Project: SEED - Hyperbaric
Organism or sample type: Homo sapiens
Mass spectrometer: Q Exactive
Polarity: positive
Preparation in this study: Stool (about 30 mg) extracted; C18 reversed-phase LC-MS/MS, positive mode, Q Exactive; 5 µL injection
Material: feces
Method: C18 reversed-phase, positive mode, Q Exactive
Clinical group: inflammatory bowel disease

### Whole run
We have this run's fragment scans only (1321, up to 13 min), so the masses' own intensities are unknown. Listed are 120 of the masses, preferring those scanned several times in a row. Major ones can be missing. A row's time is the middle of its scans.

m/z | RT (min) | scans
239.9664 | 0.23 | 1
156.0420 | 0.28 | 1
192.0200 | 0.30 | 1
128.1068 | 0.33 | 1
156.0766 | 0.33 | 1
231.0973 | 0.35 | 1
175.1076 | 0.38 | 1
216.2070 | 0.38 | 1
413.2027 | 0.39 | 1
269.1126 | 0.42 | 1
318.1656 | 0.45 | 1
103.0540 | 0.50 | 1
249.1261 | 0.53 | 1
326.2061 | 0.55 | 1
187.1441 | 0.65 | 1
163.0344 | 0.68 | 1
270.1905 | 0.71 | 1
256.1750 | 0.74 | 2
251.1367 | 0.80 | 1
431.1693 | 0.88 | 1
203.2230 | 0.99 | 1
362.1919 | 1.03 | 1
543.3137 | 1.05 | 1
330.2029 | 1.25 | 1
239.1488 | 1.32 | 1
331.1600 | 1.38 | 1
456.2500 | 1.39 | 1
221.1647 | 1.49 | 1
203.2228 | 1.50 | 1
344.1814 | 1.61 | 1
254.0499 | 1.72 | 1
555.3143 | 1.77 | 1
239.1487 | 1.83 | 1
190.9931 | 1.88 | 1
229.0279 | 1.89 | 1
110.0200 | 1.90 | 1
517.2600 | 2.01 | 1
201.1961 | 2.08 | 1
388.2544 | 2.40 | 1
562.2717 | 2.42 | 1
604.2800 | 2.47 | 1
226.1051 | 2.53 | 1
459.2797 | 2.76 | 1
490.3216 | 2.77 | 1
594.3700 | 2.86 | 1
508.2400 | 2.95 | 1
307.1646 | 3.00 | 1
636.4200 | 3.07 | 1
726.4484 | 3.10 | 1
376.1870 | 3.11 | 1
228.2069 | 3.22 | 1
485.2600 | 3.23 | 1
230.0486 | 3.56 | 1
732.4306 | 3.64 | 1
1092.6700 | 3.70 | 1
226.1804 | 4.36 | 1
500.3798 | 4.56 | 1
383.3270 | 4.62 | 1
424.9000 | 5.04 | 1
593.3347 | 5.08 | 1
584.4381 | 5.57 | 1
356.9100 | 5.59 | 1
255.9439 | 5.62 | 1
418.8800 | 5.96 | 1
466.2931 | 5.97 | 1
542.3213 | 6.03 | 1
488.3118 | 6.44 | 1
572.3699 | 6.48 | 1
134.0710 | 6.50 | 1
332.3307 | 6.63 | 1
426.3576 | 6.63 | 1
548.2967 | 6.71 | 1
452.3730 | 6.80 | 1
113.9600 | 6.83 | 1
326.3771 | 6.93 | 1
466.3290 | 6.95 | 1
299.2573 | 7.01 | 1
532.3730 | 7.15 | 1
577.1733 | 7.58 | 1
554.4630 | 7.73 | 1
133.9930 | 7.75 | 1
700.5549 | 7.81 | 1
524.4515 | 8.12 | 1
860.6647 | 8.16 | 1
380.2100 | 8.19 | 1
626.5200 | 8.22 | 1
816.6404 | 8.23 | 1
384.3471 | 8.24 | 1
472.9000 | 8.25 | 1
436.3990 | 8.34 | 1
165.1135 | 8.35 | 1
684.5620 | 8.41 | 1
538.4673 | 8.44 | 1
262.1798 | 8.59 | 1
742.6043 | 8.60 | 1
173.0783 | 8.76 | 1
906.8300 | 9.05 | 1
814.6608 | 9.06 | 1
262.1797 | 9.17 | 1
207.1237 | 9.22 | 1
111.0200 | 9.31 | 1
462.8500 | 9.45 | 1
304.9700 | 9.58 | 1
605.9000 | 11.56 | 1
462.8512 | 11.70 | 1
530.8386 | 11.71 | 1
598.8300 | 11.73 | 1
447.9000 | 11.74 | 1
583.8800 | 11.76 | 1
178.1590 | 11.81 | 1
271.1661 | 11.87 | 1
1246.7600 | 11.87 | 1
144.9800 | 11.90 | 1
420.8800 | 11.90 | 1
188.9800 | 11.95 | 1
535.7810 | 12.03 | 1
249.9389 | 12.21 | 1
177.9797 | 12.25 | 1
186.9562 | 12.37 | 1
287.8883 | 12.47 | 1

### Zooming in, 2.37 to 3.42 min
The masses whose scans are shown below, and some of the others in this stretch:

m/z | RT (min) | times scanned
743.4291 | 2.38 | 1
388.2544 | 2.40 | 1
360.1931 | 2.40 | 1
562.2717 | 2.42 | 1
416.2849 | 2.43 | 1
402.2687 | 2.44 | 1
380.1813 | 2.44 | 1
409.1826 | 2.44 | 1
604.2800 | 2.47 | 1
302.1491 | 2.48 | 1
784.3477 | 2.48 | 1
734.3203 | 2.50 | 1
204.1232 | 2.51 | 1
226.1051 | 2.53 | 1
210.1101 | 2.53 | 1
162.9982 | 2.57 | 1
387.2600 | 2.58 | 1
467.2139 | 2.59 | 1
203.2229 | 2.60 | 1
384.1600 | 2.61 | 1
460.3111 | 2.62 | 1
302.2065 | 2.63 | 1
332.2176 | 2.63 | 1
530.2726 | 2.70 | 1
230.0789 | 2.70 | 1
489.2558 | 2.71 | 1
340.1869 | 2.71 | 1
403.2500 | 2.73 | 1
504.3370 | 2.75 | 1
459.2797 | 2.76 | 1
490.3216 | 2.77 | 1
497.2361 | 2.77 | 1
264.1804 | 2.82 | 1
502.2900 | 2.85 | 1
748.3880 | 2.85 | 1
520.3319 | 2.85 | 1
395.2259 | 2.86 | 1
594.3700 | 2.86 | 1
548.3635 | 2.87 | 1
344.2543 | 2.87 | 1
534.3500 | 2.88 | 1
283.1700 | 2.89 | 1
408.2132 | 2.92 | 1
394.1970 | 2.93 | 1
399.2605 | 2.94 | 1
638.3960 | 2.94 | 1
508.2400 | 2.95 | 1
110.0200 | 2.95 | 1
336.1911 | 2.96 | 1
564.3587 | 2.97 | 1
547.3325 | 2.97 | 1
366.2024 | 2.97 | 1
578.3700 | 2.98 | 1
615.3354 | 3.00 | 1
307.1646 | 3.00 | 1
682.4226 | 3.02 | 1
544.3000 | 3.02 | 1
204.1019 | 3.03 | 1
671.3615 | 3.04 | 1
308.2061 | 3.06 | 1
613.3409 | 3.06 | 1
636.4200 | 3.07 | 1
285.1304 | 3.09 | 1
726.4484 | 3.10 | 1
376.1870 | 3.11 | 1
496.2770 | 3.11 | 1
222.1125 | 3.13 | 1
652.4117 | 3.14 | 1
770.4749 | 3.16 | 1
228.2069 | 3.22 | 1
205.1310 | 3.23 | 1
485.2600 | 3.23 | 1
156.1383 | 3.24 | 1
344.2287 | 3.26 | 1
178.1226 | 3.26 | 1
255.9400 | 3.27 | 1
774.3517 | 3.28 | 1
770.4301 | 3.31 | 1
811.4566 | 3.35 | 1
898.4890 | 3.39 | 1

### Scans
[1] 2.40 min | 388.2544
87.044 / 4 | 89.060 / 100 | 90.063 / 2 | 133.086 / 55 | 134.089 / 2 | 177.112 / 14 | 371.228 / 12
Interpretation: Tentatively Octaethylene glycol, OCCOCCOCCOCCOCCOCCOCCOCCO (C16H34O9, [M+NH4]+). Confidence 0.52.
Candidates for C16H34O9 [M+NH4]+, with the chance of each:
- Octaethylene glycol, OCCOCCOCCOCCOCCOCCOCCOCCO (52%)
- something else (48%)
Peaks:
- 89.060: C4H9O2+
- 133.086: C6H13O3+
- 177.112: C8H17O4+
- 371.228: C16H35O9+ (NH3 lost)

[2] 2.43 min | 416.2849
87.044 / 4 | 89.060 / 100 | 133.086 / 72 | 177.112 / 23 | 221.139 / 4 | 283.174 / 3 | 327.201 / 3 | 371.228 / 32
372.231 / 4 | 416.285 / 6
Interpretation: C18H42NO9+; most likely C18H38O9 as [M+NH4]+. No structure assigned. Confidence 0.84.
Candidates for C18H38O9 [M+NH4]+, with the chance of each:
- 3,6,9,12,15,18,21,24-octaoxahexacosan-1-ol, CCOCCOCCOCCOCCOCCOCCOCCOCCO (41%)
- something else (59%)
Peaks:
- 89.060: C4H9O2+
- 133.086: C6H13O3+
- 177.112: C8H17O4+
- 371.228: C16H35O9+ (C2H7N lost)
- 416.285: C18H42NO9+ (precursor)

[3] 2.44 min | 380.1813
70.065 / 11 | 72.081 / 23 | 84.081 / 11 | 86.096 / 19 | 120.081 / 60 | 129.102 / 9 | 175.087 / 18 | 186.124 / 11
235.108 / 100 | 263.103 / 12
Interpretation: [M+H]+ of C18H25N3O6; a weak lead is Asp-Phe-Val, CC(C)C(NC(=O)C(Cc1ccccc1)NC(=O)C(N)CC(=O)O)C(=O)O or something close to it. Confidence 0.63. Class: Polypeptides.
Peaks:
- 70.065: C4H8N+
- 72.081: C4H10N+
- 84.081: C5H10N+
- 86.096: C5H12N+
- 120.081: C8H10N+
- 129.102: C6H13N2O+
- 175.087: C10H11N2O+
- 186.124: C8H16N3O2+
- 235.108: C12H15N2O3+
- 263.103: C13H15N2O4+

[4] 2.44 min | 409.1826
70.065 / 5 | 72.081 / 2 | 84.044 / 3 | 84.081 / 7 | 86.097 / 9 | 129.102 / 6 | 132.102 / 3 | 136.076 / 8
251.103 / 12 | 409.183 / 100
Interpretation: Comes out with scan 1, and the two masses fit one molecule, C16H34O9, as [M+NH4]+ there and [M+K]+ here. Without that clue: Low-mass fragments fit 136.076 C8H10NO+, 132.102 C6H14NO2+, 129.102 C6H13N2O+, 86.097 C5H12N+, 84.081 C5H10N+, 84.044 C4H6NO+, 72.081 C4H10N+, 70.065 C4H8N+. Commonly read as 136.076 (tyrosine immonium), 86.097 (leucine or isoleucine immonium), 84.081 (lysine or pipecolate immonium), though other structures fit. Ranked ion formulas (unconfirmed): C17H25N6O6+ 0.32. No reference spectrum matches.

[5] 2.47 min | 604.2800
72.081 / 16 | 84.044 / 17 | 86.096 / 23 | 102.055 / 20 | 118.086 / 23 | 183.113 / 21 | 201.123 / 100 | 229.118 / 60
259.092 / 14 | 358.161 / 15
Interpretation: [M+H]+ of C25H41N5O12; a weak lead is CC(C)C(NC(=O)C(N)CCC(=O)O)C(=O)NC(C(=O)NC(CCC(=O)O)C(=O)NC(CCC(=O)O)C(=O)O)C(C)C or something close to it. Confidence 0.52. Class: Polypeptides.
Peaks:
- 72.081: C4H10N+
- 84.044: C4H6NO+
- 86.096: C5H12N+
- 102.055: C4H8NO2+
- 118.086: C5H12NO2+
- 183.113: C9H15N2O2+
- 201.123: C9H17N2O3+
- 229.118: C10H17N2O4+
- 259.092: C10H15N2O6+
- 358.161: C15H24N3O7+

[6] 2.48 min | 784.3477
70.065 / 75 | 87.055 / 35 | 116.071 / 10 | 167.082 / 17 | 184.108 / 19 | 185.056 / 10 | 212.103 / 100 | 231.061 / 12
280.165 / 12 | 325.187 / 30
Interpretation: Low-mass fragments fit 167.082 C8H11N2O2+, 116.071 C5H10NO2+, 87.055 C3H7N2O+, 70.065 C4H8N+. Commonly read as 70.065 (proline immonium), though other structures fit. No formula scored well. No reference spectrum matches.

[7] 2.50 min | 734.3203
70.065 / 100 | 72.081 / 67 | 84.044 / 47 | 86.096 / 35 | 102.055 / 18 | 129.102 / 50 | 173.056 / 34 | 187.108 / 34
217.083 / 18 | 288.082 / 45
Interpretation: Low-mass fragments fit 173.056 C6H9N2O4+, 129.102 C6H13N2O+, 102.055 C4H8NO2+, 86.096 C5H12N+, 84.044 C4H6NO+, 72.081 C4H10N+, 70.065 C4H8N+. Commonly read as 86.096 (leucine or isoleucine immonium), 84.044 (glutamate or glutamine fragment), 70.065 (proline immonium), though other structures fit. Ranked ion formulas (unconfirmed): C29H48N7O15+ 0.10. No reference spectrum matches.

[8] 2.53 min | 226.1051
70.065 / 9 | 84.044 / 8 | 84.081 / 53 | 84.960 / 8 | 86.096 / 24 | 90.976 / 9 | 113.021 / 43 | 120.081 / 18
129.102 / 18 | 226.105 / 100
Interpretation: C9H17NNaO4+; most likely C9H17NO4 as [M+Na]+. No structure assigned. This ion alone may not settle the call. Confidence 0.90.
Peaks:
- 70.065: C4H8N+
- 84.044: C4H6NO+
- 84.081: C5H10N+
- 86.096: C5H12N+
- 113.021: C3H6NaO3+
- 120.081: C8H10N+
- 226.105: C9H17NNaO4+ (precursor)

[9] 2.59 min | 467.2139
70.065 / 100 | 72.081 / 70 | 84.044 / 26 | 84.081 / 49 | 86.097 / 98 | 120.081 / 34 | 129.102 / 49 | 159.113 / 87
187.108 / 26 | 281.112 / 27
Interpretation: Low-mass fragments fit 159.113 C7H15N2O2+, 129.102 C6H13N2O+, 120.081 C8H10N+, 86.097 C5H12N+, 84.081 C5H10N+, 84.044 C4H6NO+, 72.081 C4H10N+, 70.065 C4H8N+. Commonly read as 120.081 (phenylalanine immonium), 86.097 (leucine or isoleucine immonium), 84.081 (lysine or pipecolate immonium), though other structures fit. Ranked ion formulas (unconfirmed): C21H31N4O8+ 0.11; C22H35N4O3S2+ 0.09. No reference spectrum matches.

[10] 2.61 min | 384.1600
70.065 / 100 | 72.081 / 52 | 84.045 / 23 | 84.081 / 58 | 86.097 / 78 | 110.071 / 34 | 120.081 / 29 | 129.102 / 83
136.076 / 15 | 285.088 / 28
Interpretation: Low-mass fragments fit 136.076 C8H10NO+, 129.102 C6H13N2O+, 120.081 C8H10N+, 110.071 C5H8N3+, 86.097 C5H12N+, 84.081 C5H10N+, 84.045 C4H6NO+, 72.081 C4H10N+, 70.065 C4H8N+. Commonly read as 120.081 (phenylalanine immonium), 110.071 (histidine immonium), 86.097 (leucine or isoleucine immonium), though other structures fit. No formula scored well. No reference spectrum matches.

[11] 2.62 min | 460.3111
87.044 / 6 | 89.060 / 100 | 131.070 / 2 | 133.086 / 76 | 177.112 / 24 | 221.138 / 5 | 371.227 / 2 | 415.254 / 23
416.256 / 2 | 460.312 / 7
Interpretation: Tentatively PEG-10EO, CCOCCOCCOCCOCCOCCOCCOCCOCCOCCO (C20H42O10, [M+NH4]+). Confidence 0.55. Class: Organooxygen compounds.
Candidates for C20H42O10 [M+NH4]+, with the chance of each:
- PEG-10EO, CCOCCOCCOCCOCCOCCOCCOCCOCCOCCO (55%)
- something else (45%)
Peaks:
- 87.044: C4H7O2+
- 89.060: C4H9O2+
- 133.086: C6H13O3+
- 177.112: C8H17O4+
- 221.138: C10H21O5+
- 415.254: C18H39O10+ (C2H7N lost)
- 460.312: C20H46NO10+ (precursor)

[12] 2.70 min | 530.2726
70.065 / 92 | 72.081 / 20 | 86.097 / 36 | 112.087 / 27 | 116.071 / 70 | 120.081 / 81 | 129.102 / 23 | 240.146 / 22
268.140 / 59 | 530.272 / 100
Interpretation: C25H36N7O6+; most likely C25H35N7O6 as [M+H]+. No structure assigned. Confidence 0.87.
Peaks:
- 70.065: C4H8N+
- 72.081: C4H10N+
- 86.097: C5H12N+
- 112.087: C5H10N3+
- 116.071: C5H10NO2+
- 120.081: C8H10N+
- 129.102: C6H13N2O+
- 240.146: C10H18N5O2+
- 268.140: C11H18N5O3+
- 530.272: C25H36N7O6+ (precursor)

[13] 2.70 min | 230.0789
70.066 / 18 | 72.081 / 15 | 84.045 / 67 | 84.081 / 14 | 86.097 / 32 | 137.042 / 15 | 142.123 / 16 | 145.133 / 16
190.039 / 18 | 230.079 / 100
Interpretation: Best ion formula, uncertain: C11H13NNaO3+.

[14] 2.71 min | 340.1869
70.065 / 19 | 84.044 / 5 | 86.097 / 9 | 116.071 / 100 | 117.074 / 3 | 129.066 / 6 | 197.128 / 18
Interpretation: [M+H]+ of C16H25N3O5; a weak lead is CCC(C)C(NC(=O)C1CCC(=O)N1)C(=O)N1CCCC1C(=O)O or something close to it. Confidence 0.60.
Peaks:
- 70.065: C4H8N+
- 84.044: C4H6NO+
- 86.097: C5H12N+
- 116.071: C5H10NO2+
- 129.066: C5H9N2O2+
- 197.128: C10H17N2O2+

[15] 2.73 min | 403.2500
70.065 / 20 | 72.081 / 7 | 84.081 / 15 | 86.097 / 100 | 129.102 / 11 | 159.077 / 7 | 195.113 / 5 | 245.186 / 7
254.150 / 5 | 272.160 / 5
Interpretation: Low-mass fragments fit 159.077 C6H11N2O3+, 129.102 C6H13N2O+, 86.097 C5H12N+, 84.081 C5H10N+, 72.081 C4H10N+, 70.065 C4H8N+. Commonly read as 86.097 (leucine or isoleucine immonium), 84.081 (lysine or pipecolate immonium), 70.065 (proline immonium), though other structures fit. No formula scored well. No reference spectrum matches.

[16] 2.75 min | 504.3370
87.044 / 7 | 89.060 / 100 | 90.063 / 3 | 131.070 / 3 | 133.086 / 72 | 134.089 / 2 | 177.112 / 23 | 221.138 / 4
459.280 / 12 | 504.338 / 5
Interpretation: Tentatively CCOCCOCCOCCOCCOCCOCCOCCOCCOCCOCCO (C22H46O11, [M+NH4]+). Confidence 0.64.
Candidates for C22H46O11 [M+NH4]+, with the chance of each:
- CCOCCOCCOCCOCCOCCOCCOCCOCCOCCOCCO (64%)
- OCCOCCOCCOCCOCCCCOCCOCCOCCOCCOCCO (3%)
- something else (33%)
Peaks:
- 87.044: C4H7O2+
- 89.060: C4H9O2+
- 133.086: C6H13O3+
- 177.112: C8H17O4+
- 459.280: C20H43O11+ (C2H7N lost)
- 504.338: C22H50NO11+ (precursor)

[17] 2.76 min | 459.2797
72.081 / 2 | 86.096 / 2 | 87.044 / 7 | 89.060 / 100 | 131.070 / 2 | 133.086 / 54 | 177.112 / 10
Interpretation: decaethylene glycol, OCCOCCOCCOCCOCCOCCOCCOCCOCCOCCO; C20H42O11, [M+H]+. No standard was run. Confidence 0.91. Class: Organooxygen compounds.
Candidates for C20H42O11 [M+H]+, with the chance of each:
- decaethylene glycol, OCCOCCOCCOCCOCCOCCOCCOCCOCCOCCO (91%)
- something else (9%)
Peaks:
- 87.044: C4H7O2+
- 89.060: C4H9O2+ (piece *CCOCCO)
- 133.086: C6H13O3+ (piece *CCOCCOCCO)
- 177.112: C8H17O4+ (piece *CCOCCOCCOCCO)

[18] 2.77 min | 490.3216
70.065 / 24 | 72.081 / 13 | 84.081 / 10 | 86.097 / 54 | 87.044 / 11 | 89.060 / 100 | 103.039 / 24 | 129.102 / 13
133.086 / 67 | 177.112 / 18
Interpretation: Best ion formula, uncertain: C21H48NO11+. Confidence 0.50.
Peaks:
- 87.044: C4H7O2+
- 89.060: C4H9O2+
- 103.039: C4H7O3+
- 133.086: C6H13O3+
- 177.112: C8H17O4+

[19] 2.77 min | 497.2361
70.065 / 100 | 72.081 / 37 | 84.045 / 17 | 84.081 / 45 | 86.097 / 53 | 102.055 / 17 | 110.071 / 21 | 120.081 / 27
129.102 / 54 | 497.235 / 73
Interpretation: Appears at about the same time as scan 17, and together they fit one molecule, C20H42O11, as [M+H]+ there and [M+K]+ here. Going by this scan only: Low-mass fragments fit 129.102 C6H13N2O+, 120.081 C8H10N+, 110.071 C5H8N3+, 102.055 C4H8NO2+, 86.097 C5H12N+, 84.081 C5H10N+, 84.045 C4H6NO+, 72.081 C4H10N+, 70.065 C4H8N+. Commonly read as 120.081 (phenylalanine immonium), 110.071 (histidine immonium), 86.097 (leucine or isoleucine immonium), though other structures fit. No formula scored well. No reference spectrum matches.

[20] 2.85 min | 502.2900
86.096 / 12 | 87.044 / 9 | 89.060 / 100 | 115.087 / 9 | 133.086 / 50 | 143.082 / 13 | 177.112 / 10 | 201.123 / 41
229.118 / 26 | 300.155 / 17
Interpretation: Low-mass fragments fit 143.082 C6H11N2O2+, 133.086 C6H13O3+, 115.087 C5H11N2O+, 89.060 C4H9O2+, 87.044 C4H7O2+, 86.096 C5H12N+. Commonly read as 133.086 (polyethylene glycol unit), 89.060 (polyethylene glycol unit), though other structures fit. Ranked ion formulas (unconfirmed): C27H40N3O6+ 0.14. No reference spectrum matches.

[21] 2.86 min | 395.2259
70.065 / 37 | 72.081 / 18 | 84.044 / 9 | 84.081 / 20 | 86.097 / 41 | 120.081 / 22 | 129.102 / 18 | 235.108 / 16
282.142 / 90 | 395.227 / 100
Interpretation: Best ion formula, uncertain: C17H32N4NaO5+. Confidence 0.69.
Peaks:
- 70.065: C4H8N+
- 72.081: C4H10N+
- 84.044: C4H6NO+
- 84.081: C5H10N+
- 86.097: C5H12N+
- 120.081: C8H10N+
- 129.102: C6H13N2O+
- 282.142: C11H21N3NaO4+
- 395.227: C17H32N4NaO5+ (precursor)

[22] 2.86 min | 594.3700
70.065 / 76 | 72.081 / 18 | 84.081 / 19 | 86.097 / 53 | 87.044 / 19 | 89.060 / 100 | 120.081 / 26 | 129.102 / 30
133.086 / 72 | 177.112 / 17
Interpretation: Low-mass fragments fit 133.086 C6H13O3+, 129.102 C6H13N2O+, 120.081 C8H10N+, 89.060 C4H9O2+, 87.044 C4H7O2+, 86.097 C5H12N+, 84.081 C5H10N+, 72.081 C4H10N+, 70.065 C4H8N+. Commonly read as 133.086 (polyethylene glycol unit), 120.081 (phenylalanine immonium), 89.060 (polyethylene glycol unit), though other structures fit. No formula scored well. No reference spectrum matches.

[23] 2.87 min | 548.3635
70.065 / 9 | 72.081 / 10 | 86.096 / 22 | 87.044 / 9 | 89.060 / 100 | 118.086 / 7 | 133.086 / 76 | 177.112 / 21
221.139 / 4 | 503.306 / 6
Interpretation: Best ion formula, uncertain: C24H54NO12+. Confidence 0.66.
Peaks:
- 70.065: C4H8N+
- 72.081: C4H10N+
- 86.096: C5H12N+
- 87.044: C4H7O2+
- 89.060: C4H9O2+
- 118.086: C5H12NO2+
- 133.086: C6H13O3+
- 177.112: C8H17O4+
- 503.306: C22H47O12+ (C2H7N lost)

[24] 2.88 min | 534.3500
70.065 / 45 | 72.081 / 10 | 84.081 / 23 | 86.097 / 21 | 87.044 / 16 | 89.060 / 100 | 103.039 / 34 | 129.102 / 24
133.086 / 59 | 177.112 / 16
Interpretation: Best ion formula, uncertain: C23H52NO12+. Confidence 0.87. Class: Organooxygen compounds. This scan alone may not settle the call.
Peaks:
- 87.044: C4H7O2+
- 89.060: C4H9O2+
- 103.039: C4H7O3+
- 133.086: C6H13O3+
- 177.112: C8H17O4+

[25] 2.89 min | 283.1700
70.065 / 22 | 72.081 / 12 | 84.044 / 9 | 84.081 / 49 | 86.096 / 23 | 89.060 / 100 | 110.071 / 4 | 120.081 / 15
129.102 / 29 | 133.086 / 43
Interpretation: Low-mass fragments fit 133.086 C6H13O3+, 120.081 C8H10N+, 89.060 C4H9O2+, 86.096 C5H12N+, 84.081 C5H10N+, 72.081 C4H10N+, 70.065 C4H8N+. Commonly read as 133.086 (polyethylene glycol unit), 120.081 (phenylalanine immonium), 89.060 (polyethylene glycol unit), though other structures fit. No formula scored well. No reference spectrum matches.

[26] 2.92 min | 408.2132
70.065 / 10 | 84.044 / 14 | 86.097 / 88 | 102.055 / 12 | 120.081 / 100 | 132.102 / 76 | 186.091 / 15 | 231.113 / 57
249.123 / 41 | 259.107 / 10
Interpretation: [M+H]+ of C20H29N3O6; a weak lead is Glu-Phe-Ile, CCC(C)C(NC(=O)C(Cc1ccccc1)NC(=O)C(N)CCC(=O)O)C(=O)O or something close to it. Confidence 0.52.
Candidates for C20H29N3O6 [M+H]+, with the chance of each:
- Glu-Phe-Ile, CCC(C)C(NC(=O)C(Cc1ccccc1)NC(=O)C(N)CCC(=O)O)C(=O)O (8%)
- Glu-Phe-Leu, CC(C)CC(NC(=O)C(Cc1ccccc1)NC(=O)C(N)CCC(=O)O)C(=O)O (7%)
- something else (85%)
Peaks:
- 70.065: C4H8N+
- 84.044: C4H6NO+
- 86.097: C5H12N+
- 102.055: C4H8NO2+
- 120.081: C8H10N+
- 132.102: C6H14NO2+
- 186.091: C12H12NO+
- 231.113: C13H15N2O2+
- 249.123: C13H17N2O3+
- 259.107: C14H15N2O3+

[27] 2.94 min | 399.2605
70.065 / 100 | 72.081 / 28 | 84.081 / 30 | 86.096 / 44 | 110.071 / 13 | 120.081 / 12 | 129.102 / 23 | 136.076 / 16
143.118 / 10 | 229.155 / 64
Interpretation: C19H35N4O5+; most likely C19H34N4O5 as [M+H]+. No structure assigned. This scan alone may not settle the call. Confidence 0.79.
Candidates for C19H34N4O5 [M+H]+, with the chance of each:
- CCC(C)C(NC(=O)CN)C(=O)NC(C(=O)N1CCCC1C(=O)O)C(C)CC (in silico) (5%)
- CCC(C)C(NC(=O)CN)C(=O)NC(CC(C)C)C(=O)N1CCCC1C(=O)O (in silico) (5%)
- something else (90%)
Peaks:
- 70.065: C4H8N+
- 72.081: C4H10N+
- 84.081: C5H10N+
- 86.096: C5H12N+
- 110.071: C5H8N3+
- 120.081: C8H10N+
- 129.102: C6H13N2O+
- 136.076: C8H10NO+
- 143.118: C7H15N2O+
- 229.155: C11H21N2O3+

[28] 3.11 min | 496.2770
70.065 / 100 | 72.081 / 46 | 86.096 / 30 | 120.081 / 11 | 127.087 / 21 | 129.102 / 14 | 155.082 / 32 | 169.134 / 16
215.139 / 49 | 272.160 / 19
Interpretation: C23H38N5O7+; most likely C23H37N5O7 as [M+H]+. No structure assigned. Confidence 0.95. Class: Polypeptides.
Peaks:
- 70.065: C4H8N+
- 72.081: C4H10N+
- 86.096: C5H12N+
- 120.081: C8H10N+
- 127.087: C6H11N2O+
- 129.102: C6H13N2O+
- 155.082: C7H11N2O2+
- 169.134: C9H17N2O+
- 215.139: C10H19N2O3+
- 272.160: C12H22N3O4+

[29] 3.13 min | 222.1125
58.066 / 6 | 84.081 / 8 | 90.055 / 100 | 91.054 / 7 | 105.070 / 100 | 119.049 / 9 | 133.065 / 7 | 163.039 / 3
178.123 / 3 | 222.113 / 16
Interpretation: C12H16NO3+; most likely C12H15NO3 as [M+H]+. No structure assigned. Confidence 0.95.
Peaks:
- 58.066: C3H8N+
- 84.081: C5H10N+
- 90.055: C3H8NO2+
- 91.054: C7H7+
- 105.070: C8H9+
- 119.049: C8H7O+
- 133.065: C9H9O+ (C3H7NO2 lost)
- 222.113: C12H16NO3+ (precursor)

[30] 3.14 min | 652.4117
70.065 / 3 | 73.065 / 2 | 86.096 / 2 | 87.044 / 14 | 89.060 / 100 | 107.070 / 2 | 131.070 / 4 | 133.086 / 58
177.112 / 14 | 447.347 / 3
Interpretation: [M+NH4]+ of C28H58O15. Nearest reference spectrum HO-PEG14-OH, C(COCCOCCOCCOCCOCCOCCOCCOCCO)OCCOCCOCCOCCOCCO; the fit is partial, so an isomer is as likely.
Peaks:
- 73.065: C4H9O+
- 87.044: C4H7O2+
- 89.060: C4H9O2+
- 131.070: C6H11O3+
- 133.086: C6H13O3+
- 177.112: C8H17O4+

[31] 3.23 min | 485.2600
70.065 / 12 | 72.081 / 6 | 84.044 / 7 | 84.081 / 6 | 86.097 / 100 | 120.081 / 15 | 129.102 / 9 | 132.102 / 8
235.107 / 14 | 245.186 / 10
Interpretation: Composition C22H37N4O8+; not identified further. Confidence 0.96. Class: Polypeptides.
Peaks:
- 70.065: C4H8N+
- 72.081: C4H10N+
- 84.044: C4H6NO+
- 84.081: C5H10N+
- 86.097: C5H12N+
- 120.081: C8H10N+
- 129.102: C6H13N2O+
- 132.102: C6H14NO2+
- 235.107: C12H15N2O3+
- 245.186: C12H25N2O3+

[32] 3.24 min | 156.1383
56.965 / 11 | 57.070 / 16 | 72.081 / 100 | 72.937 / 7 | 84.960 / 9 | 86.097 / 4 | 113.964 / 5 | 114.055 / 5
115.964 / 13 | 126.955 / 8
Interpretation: Composition C9H18NO+; not identified further. Confidence 0.99.
Candidates, with the chance of each:
- Imagabalin, CCCC(C)CC(N)CC(=O)O as [M+H-H2O]+ (25%)
- 3-methyl-N-(2-methylprop-2-enyl)butanamide, C=C(C)CNC(=O)CC(C)C as [M+H]+ (5%)
- something else (70%)
Peaks:
- 57.070: C4H9+ (C5H9NO lost)
- 72.081: C4H10N+ (C5H8O lost)

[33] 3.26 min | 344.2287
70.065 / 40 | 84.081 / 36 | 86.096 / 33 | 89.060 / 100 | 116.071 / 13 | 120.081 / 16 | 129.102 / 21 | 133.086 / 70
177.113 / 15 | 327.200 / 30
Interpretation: Best formula C15H29N5O4 as [M+H]+; not identified further.
Peaks:
- 70.065: C4H8N+
- 84.081: C5H10N+
- 86.096: C5H12N+
- 116.071: C5H10NO2+
- 120.081: C8H10N+
- 129.102: C6H13N2O+

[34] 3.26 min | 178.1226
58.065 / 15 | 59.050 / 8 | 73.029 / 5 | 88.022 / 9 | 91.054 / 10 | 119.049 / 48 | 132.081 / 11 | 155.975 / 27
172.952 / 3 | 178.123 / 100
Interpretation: Composition C11H16NO+; not identified further. Confidence 1.00.
Candidates for C11H16NO [M]+, with the chance of each:
- trimethyl(phenacyl)azanium, C[N+](C)(C)CC(=O)c1ccccc1 (23%)
- (3-formylphenyl)methyl-trimethylazanium, C[N+](C)(C)Cc1cccc(C=O)c1 (18%)
- (2-formylphenyl)methyl-trimethylazanium, C[N+](C)(C)Cc1ccccc1C=O (17%)
- (4-formylphenyl)methyl-trimethylazanium, C[N+](C)(C)Cc1ccc(C=O)cc1 (4%)
- something else (38%)
Peaks:
- 58.065: C3H8N+
- 59.050: C3H7O+
- 91.054: C7H7+ (C4H9NO lost)
- 119.049: C8H7O+ (C3H9N lost)
- 132.081: C9H10N+ (C2H6O lost)
- 178.123: C11H16NO+ (precursor)

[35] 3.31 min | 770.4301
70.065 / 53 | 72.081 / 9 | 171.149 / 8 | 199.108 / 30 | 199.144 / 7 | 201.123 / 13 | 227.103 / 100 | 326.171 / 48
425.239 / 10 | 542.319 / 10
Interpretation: C35H60N7O12+; most likely C35H59N7O12 as [M+H]+. No structure assigned. Confidence 0.95.
Peaks:
- 70.065: C4H8N+
- 72.081: C4H10N+
- 171.149: C9H19N2O+
- 199.108: C9H15N2O3+
- 199.144: C10H19N2O2+
- 201.123: C9H17N2O3+
- 227.103: C10H15N2O4+
- 326.171: C15H24N3O5+

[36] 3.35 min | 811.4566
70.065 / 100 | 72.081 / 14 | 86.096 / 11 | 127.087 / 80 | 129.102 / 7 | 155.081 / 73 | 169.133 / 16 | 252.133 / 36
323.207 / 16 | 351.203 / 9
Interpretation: Best ion formula, uncertain: C37H63N8O12+. Confidence 0.65.
Peaks:
- 70.065: C4H8N+
- 72.081: C4H10N+
- 86.096: C5H12N+
- 127.087: C6H11N2O+
- 129.102: C6H13N2O+
- 155.081: C7H11N2O2+
- 169.133: C9H17N2O+
- 252.133: C12H18N3O3+

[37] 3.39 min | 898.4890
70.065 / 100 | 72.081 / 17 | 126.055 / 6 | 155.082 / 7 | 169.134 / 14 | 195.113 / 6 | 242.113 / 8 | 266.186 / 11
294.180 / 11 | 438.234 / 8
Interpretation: Composition C40H68N9O14+; not identified further. Confidence 0.91.
Peaks:
- 70.065: C4H8N+
- 72.081: C4H10N+
- 126.055: C6H8NO2+
- 155.082: C7H11N2O2+
- 169.134: C9H17N2O+
- 195.113: C10H15N2O2+
- 242.113: C10H16N3O4+
- 266.186: C14H24N3O2+

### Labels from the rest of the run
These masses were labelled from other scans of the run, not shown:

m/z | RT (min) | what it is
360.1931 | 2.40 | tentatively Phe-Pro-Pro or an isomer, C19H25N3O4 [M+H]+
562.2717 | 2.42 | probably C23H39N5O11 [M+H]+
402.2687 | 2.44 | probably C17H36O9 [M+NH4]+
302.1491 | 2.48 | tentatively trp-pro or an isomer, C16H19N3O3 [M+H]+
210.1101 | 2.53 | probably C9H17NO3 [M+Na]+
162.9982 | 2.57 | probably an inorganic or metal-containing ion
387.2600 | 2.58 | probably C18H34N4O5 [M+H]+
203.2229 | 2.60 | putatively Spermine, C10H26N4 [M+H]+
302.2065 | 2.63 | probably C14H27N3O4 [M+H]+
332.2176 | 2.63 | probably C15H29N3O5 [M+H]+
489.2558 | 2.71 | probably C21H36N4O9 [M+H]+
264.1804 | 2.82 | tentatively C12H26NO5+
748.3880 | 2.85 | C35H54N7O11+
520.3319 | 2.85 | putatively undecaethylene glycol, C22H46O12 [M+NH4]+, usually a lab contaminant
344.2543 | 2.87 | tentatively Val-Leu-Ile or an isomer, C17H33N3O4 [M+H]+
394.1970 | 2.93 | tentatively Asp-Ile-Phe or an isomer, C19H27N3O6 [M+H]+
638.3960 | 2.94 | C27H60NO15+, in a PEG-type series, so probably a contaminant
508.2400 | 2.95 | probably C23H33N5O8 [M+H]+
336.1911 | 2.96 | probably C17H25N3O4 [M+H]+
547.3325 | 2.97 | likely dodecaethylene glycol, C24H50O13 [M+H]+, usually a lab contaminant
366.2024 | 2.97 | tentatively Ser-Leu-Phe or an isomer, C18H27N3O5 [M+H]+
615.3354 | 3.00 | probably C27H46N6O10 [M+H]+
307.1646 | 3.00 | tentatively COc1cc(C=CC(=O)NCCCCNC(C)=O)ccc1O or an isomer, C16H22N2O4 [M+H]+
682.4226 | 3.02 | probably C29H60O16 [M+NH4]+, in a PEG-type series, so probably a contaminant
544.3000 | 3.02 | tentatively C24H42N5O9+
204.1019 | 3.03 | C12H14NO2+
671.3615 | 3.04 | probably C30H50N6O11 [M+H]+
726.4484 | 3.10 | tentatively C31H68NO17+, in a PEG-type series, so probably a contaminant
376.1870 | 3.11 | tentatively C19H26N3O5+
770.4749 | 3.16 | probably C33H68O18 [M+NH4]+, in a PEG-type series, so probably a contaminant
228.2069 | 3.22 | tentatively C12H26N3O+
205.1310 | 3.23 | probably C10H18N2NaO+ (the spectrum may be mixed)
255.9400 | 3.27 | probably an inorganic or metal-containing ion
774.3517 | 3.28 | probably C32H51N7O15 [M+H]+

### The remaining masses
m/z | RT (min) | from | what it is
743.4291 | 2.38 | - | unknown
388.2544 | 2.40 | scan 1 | tentatively Octaethylene glycol, C16H34O9 [M+NH4]+, usually a lab contaminant
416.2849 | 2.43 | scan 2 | probably C18H38O9 [M+NH4]+, in a PEG-type series, so probably a contaminant
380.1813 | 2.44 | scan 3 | tentatively Asp-Phe-Val or an isomer, C18H25N3O6 [M+H]+
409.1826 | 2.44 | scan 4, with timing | probably [M+K]+ of the molecule that gives 388.2544 (tentatively Octaethylene glycol), usually a lab contaminant
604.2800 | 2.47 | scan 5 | tentatively CC(C)C(NC(=O)C(N)CCC(=O)O)C(=O)NC(C(=O)NC(CCC(=O)O)C(=O)NC(CCC(=O)O)C(=O)O)C(C)C or an isomer, C25H41N5O12 [M+H]+
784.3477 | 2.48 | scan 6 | unknown
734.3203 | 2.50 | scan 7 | unknown
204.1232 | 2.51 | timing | probably [M+H]+ of the molecule that gives 226.1051 (C9H17NO4)
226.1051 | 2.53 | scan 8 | probably C9H17NO4 [M+Na]+
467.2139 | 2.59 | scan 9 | unknown
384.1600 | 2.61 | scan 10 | unknown
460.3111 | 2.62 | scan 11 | tentatively PEG-10EO, C20H42O10 [M+NH4]+, usually a lab contaminant
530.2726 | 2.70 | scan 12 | probably C25H35N7O6 [M+H]+
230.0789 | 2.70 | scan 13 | tentatively C11H13NNaO3+
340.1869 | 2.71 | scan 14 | tentatively CCC(C)C(NC(=O)C1CCC(=O)N1)C(=O)N1CCCC1C(=O)O or an isomer, C16H25N3O5 [M+H]+
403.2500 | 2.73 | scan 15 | unknown
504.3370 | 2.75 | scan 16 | tentatively CCOCCOCCOCCOCCOCCOCCOCCOCCOCCOCCO, C22H46O11 [M+NH4]+, usually a lab contaminant
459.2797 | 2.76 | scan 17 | decaethylene glycol, C20H42O11 [M+H]+, usually a lab contaminant
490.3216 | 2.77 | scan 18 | tentatively C21H48NO11+
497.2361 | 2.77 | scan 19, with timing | probably [M+K]+ of the molecule that gives 459.2797 (decaethylene glycol), usually a lab contaminant
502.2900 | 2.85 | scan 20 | unknown
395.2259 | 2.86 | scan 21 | tentatively C17H32N4NaO5+
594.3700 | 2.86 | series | likely a PEG-type polymer or detergent, one of a series with steps of C2H4O
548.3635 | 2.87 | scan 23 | tentatively C24H54NO12+, in a PEG-type series, so probably a contaminant
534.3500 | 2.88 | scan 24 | tentatively C23H52NO12+
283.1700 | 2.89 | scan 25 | unknown
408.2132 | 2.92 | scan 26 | tentatively Glu-Phe-Ile or an isomer, C20H29N3O6 [M+H]+
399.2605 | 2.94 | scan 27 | probably C19H34N4O5 [M+H]+
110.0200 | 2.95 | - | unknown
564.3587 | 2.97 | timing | probably [M+NH4]+ of the molecule that gives 547.3325 (likely dodecaethylene glycol), usually a lab contaminant
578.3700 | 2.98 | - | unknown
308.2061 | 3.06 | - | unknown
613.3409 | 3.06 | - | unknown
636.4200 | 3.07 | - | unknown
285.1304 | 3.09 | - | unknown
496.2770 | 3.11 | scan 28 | probably C23H37N5O7 [M+H]+
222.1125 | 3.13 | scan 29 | probably C12H15NO3 [M+H]+
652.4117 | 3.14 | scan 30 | tentatively HO-PEG14-OH or an isomer, C28H58O15 [M+NH4]+, usually a lab contaminant
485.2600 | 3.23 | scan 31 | C22H37N4O8+
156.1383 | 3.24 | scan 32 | C9H18NO+
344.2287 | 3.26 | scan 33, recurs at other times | probably C15H29N5O4 [M+H]+ (perhaps background, or a peak's tail)
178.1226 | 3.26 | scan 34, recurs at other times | C11H16NO+ (perhaps background, or a peak's tail)
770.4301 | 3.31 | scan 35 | probably C35H59N7O12 [M+H]+
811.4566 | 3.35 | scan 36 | tentatively C37H63N8O12+
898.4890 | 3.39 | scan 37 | C40H68N9O14+

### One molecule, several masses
- At 2.40 min, 2 masses probably come from one molecule, tentatively Octaethylene glycol (C16H34O9), usually a lab contaminant: 388.2544 [M+NH4]+ and 409.1826 [M+K]+.
- At 2.53 min, 2 masses probably come from one molecule, C9H17NO4: 226.1051 [M+Na]+ and 204.1232 [M+H]+.
- At 2.76 min, 2 masses probably come from one molecule, decaethylene glycol (C20H42O11), usually a lab contaminant: 459.2797 [M+H]+ and 497.2361 [M+K]+.
- At 2.97 min, 2 masses probably come from one molecule, likely dodecaethylene glycol (C24H50O13), usually a lab contaminant: 547.3325 [M+H]+ and 564.3587 [M+NH4]+.